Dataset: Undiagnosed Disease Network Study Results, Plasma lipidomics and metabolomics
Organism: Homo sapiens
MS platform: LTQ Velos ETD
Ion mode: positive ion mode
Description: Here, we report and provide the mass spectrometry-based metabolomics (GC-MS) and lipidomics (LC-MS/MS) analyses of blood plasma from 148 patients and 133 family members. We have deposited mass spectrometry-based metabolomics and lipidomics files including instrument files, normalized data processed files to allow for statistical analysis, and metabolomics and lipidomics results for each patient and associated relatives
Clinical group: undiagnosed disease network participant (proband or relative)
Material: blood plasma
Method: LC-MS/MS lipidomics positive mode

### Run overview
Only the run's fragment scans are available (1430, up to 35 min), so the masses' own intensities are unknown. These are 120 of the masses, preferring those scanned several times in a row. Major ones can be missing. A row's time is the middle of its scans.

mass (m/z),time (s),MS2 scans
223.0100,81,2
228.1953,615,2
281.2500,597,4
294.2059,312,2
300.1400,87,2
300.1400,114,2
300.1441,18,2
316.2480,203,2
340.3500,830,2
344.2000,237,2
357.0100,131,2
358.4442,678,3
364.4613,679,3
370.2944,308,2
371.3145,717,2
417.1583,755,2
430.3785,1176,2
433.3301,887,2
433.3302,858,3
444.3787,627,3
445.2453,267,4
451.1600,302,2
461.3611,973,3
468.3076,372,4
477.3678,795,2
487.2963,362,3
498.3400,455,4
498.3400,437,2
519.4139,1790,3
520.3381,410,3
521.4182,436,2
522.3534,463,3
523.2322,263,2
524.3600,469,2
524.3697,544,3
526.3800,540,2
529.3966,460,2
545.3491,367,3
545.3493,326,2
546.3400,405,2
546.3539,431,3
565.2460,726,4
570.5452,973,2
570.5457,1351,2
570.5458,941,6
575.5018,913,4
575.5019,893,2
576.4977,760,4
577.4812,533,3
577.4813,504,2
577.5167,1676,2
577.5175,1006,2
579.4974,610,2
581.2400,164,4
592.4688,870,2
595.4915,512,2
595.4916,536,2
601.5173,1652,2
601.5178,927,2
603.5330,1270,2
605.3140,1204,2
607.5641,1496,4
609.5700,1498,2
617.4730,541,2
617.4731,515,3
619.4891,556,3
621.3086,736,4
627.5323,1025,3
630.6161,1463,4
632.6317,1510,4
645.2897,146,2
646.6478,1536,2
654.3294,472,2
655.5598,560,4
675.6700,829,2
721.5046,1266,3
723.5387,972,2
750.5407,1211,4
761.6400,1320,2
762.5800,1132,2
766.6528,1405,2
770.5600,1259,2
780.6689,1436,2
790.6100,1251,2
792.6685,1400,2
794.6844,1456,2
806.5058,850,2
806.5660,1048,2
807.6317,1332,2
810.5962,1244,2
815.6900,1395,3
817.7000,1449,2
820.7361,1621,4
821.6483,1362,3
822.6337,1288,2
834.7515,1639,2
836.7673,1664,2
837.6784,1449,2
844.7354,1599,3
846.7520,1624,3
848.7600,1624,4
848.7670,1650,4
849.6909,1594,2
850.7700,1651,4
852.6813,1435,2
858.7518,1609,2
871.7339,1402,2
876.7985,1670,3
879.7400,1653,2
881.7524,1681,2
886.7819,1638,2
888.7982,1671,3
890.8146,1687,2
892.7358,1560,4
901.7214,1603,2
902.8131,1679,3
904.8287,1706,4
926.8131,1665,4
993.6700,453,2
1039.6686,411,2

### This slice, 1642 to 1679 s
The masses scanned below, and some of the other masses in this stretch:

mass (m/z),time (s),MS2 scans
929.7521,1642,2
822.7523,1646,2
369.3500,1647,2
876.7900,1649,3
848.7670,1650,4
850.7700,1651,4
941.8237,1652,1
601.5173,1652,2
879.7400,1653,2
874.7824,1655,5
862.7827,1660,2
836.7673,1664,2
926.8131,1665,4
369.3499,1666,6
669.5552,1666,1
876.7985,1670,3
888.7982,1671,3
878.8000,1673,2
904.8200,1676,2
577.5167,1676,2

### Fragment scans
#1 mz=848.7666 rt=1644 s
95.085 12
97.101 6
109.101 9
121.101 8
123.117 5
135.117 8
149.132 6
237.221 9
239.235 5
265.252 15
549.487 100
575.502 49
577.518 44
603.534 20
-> Lipid: TG 50:2 (C53H98O6, [M+NH4]+).
Assigned peaks:
- 603.534 C39H71O4+
- 577.518 C37H69O4+
- 575.502 C37H67O4+
- 549.487 C35H65O4+
- 265.252 C18H33O+
- 237.221 C16H29O+
- 149.132 C11H17+
- 135.117 C10H15+
- 123.117 C9H15+
- 121.101 C9H13+
- 109.101 C8H13+
- 97.101 C7H13+
- 95.085 C7H11+

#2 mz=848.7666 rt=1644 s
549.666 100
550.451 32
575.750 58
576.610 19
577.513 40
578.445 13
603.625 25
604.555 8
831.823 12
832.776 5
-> Tentative composition C53H102NO6+.

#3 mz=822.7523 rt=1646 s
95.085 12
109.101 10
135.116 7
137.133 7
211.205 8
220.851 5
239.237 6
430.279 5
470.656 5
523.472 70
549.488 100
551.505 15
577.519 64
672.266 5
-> [M+NH4]+ of TG 48:1, C51H96O6 (rule-based lipid annotation). Sum composition; the individual chains are not resolved.
Assigned peaks:
- 577.519 C37H69O4+
- 551.505 C35H67O4+
- 549.488 C35H65O4+
- 523.472 C33H63O4+
- 239.237 C16H31O+
- 211.205 C14H27O+
- 137.133 C10H17+
- 135.116 C10H15+
- 109.101 C8H13+
- 95.085 C7H11+

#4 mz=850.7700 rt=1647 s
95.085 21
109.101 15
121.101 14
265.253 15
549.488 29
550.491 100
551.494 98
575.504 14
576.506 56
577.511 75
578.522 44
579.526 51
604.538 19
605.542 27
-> Tentative composition C53H102NO6+. What was isolated is the M+2 isotope of that ion.

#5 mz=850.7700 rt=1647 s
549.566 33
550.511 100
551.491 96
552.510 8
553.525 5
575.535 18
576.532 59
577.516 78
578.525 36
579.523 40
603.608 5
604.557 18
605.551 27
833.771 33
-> Tentative composition C53H102NO6+. What was isolated is the M+2 isotope of that ion.

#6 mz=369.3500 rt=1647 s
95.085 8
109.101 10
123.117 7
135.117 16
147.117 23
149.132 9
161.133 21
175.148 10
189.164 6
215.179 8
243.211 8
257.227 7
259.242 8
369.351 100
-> The ion is C27H45+. Likely class: Steroids and steroid derivatives.
Assigned peaks:
- 369.351 precursor
- 259.242 C19H31+
- 257.227 C19H29+
- 243.211 C18H27+
- 215.179 C16H23+
- 189.164 C14H21+
- 175.148 C13H19+
- 161.133 C12H17+
- 149.132 C11H17+
- 147.117 C11H15+
- 135.117 C10H15+
- 123.117 C9H15+
- 109.101 C8H13+
- 95.085 C7H11+

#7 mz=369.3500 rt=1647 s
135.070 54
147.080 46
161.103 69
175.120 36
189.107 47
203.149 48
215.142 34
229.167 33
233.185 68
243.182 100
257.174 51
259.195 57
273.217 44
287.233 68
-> The ion is C27H45+. This scan alone may not settle the call. Some main peaks are unassigned, so the spectrum may be mixed.

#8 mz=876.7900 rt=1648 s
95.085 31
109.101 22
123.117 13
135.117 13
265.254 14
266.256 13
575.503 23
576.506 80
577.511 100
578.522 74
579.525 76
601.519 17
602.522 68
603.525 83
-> Tentative composition C55H104NO6+. What was isolated is the M+2 isotope of that ion.

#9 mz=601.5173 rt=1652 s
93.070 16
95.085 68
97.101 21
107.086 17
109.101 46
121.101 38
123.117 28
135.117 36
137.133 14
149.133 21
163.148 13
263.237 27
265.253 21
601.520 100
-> Tentative composition C39H69O4+.
Assigned peaks:
- 601.520 precursor
- 265.253 C18H33O+
- 263.237 C18H31O+
- 163.148 C12H19+
- 149.133 C11H17+
- 137.133 C10H17+
- 135.117 C10H15+
- 123.117 C9H15+
- 121.101 C9H13+
- 109.101 C8H13+
- 107.086 C8H11+
- 97.101 C7H13+
- 95.085 C7H11+
- 93.070 C7H9+

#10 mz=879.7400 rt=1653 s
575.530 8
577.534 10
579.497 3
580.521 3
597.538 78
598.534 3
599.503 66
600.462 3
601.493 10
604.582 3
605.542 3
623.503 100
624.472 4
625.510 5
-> C57H99O6+; most likely C57H98O6 as [M+H]+. No structure assigned. Likely class: Glycerolipids.
Assigned peaks:
- 623.503 C41H67O4+
- 599.503 C39H67O4+
- 577.534 C41H69O+

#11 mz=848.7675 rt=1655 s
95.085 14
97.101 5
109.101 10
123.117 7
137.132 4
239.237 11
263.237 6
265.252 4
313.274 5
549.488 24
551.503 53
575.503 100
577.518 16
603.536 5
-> [M+NH4]+ of TG 50:2, C53H98O6 (rule-based lipid annotation). Only the total of carbons and double bonds is known.
Assigned peaks:
- 603.536 C39H71O4+
- 577.518 C37H69O4+
- 575.503 C37H67O4+
- 551.503 C35H67O4+
- 549.488 C35H65O4+
- 313.274 C19H37O3+
- 263.237 C18H31O+
- 239.237 C16H31O+
- 123.117 C9H15+
- 109.101 C8H13+
- 97.101 C7H13+
- 95.085 C7H11+

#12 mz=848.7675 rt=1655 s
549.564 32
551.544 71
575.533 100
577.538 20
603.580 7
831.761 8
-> The ion is C53H102NO6+. This scan alone may not settle the call.

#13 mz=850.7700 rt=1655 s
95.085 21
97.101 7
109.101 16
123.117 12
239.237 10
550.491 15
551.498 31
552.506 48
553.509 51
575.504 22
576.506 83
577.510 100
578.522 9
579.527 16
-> Tentative composition C53H102NO6+. What was isolated is the M+2 isotope of that ion.

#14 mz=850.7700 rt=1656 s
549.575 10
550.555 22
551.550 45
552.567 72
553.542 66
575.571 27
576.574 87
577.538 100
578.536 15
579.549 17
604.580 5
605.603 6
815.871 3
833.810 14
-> Tentative composition C53H102NO6+. What was isolated is the M+2 isotope of that ion.

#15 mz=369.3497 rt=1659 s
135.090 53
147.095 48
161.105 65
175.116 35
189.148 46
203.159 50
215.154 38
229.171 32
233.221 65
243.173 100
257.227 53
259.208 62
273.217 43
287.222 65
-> The ion is C27H45+. This scan alone may not settle the call. Some main peaks are unassigned, so the spectrum may be mixed.

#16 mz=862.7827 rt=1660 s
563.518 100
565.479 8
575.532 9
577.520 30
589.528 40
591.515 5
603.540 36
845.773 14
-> Tentative composition C54H104NO6+. Some main peaks are unassigned, so the spectrum may be mixed.

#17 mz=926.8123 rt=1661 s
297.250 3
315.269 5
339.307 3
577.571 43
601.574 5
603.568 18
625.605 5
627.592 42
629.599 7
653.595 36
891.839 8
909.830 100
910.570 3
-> Tentative composition C59H108NO6+.
Assigned peaks:
- 627.592 C39H79O5+
- 603.568 C40H75O3+
- 601.574 C37H77O5+
- 577.571 C42H73+
- 315.269 C22H35O+

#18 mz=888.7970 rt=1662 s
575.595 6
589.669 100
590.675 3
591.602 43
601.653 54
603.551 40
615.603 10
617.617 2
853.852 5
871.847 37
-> Tentative composition C56H106NO6+. This scan alone may not settle the call.

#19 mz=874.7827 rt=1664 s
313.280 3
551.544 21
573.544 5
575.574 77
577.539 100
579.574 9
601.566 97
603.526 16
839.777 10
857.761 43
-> Tentative composition C55H104NO6+. Likely class: Glycerolipids.
Assigned peaks:
- 857.761 C55H101O6+ (loss of NH3)
- 575.574 C39H75O2+
- 573.544 C35H73O5+
- 551.544 C39H69N+•

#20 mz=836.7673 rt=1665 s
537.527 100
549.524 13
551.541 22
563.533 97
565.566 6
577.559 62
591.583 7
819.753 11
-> Tentative composition C52H102NO6+.

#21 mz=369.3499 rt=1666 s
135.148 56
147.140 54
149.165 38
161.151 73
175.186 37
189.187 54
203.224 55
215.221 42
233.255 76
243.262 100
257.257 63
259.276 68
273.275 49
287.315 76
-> The ion is C27H45+. This scan alone may not settle the call. Some main peaks are unassigned, so the spectrum may be mixed.

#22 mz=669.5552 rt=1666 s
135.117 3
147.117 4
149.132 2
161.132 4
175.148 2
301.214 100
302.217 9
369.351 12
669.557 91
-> Tentatively the lipid CE 18:3 (C45H74O2, [M+Na]+).
Assigned peaks:
- 669.557 precursor
- 369.351 C27H45+
- 301.214 C18H30NaO2+
- 161.132 C12H17+

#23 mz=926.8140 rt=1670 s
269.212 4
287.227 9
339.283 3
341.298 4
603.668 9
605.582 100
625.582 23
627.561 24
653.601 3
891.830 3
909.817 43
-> Tentative composition C59H108NO6+. This scan alone may not settle the call.

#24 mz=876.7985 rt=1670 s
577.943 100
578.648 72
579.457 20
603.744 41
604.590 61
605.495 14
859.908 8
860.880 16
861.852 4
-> Tentative composition C55H106NO6+.

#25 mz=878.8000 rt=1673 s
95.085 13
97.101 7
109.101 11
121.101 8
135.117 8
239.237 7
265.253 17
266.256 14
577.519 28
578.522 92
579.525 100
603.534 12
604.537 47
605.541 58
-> Small ions: 135.117 C10H15+, 121.101 C9H13+, 109.101 C8H13+, 97.101 C7H13+, 95.085 C7H11+. Formula: undetermined. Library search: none.

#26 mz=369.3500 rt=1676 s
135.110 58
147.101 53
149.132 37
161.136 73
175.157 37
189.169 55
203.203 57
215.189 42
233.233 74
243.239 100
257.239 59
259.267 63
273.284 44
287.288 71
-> Tentative composition C27H45+. This scan alone may not settle the call. Some main peaks are unassigned, so the spectrum may be mixed.

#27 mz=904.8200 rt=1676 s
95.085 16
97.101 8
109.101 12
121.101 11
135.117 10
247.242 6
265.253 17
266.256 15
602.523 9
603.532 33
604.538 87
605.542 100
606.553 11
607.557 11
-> The ion is C57H108NO6+. What was isolated is the M+2 isotope of that ion.

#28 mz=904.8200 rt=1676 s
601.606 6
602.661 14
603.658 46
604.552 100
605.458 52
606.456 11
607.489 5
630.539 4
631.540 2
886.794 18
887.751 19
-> Tentative composition C57H108NO6+. What was isolated is the M+2 isotope of that ion.

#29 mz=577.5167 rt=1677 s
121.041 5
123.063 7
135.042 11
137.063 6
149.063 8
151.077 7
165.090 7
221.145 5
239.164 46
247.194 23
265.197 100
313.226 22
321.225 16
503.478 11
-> The ion is C37H69O4+. This scan alone may not settle the call.

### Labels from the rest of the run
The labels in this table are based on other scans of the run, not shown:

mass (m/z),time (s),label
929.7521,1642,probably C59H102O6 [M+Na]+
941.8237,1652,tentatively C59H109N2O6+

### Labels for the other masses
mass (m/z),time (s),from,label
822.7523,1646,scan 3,"TG 48:1, C51H96O6 [M+NH4]+"
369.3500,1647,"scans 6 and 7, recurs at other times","C27H45+ (perhaps background, or a peak's tail)"
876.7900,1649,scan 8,perhaps an isotope peak of C55H104NO6+
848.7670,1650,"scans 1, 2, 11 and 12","TG 50:2, C53H98O6 [M+NH4]+"
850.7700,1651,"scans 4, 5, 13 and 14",perhaps an isotope peak of C53H102NO6+
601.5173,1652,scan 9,tentatively C39H69O4+
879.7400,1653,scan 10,probably C57H98O6 [M+H]+
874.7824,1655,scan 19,tentatively C55H104NO6+
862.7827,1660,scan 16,tentatively C54H104NO6+ (the spectrum may be mixed)
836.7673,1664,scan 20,tentatively C52H102NO6+
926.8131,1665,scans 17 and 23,tentatively C59H108NO6+
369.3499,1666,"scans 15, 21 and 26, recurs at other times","probably C27H45+ (the spectrum may be mixed) (perhaps background, or a peak's tail)"
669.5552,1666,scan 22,"tentatively CE 18:3, C45H74O2 [M+Na]+"
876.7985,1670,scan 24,tentatively C55H106NO6+
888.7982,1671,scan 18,tentatively C56H106NO6+
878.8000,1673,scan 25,unknown
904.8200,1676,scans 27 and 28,perhaps an isotope peak of C57H108NO6+
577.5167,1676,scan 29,probably C37H69O4+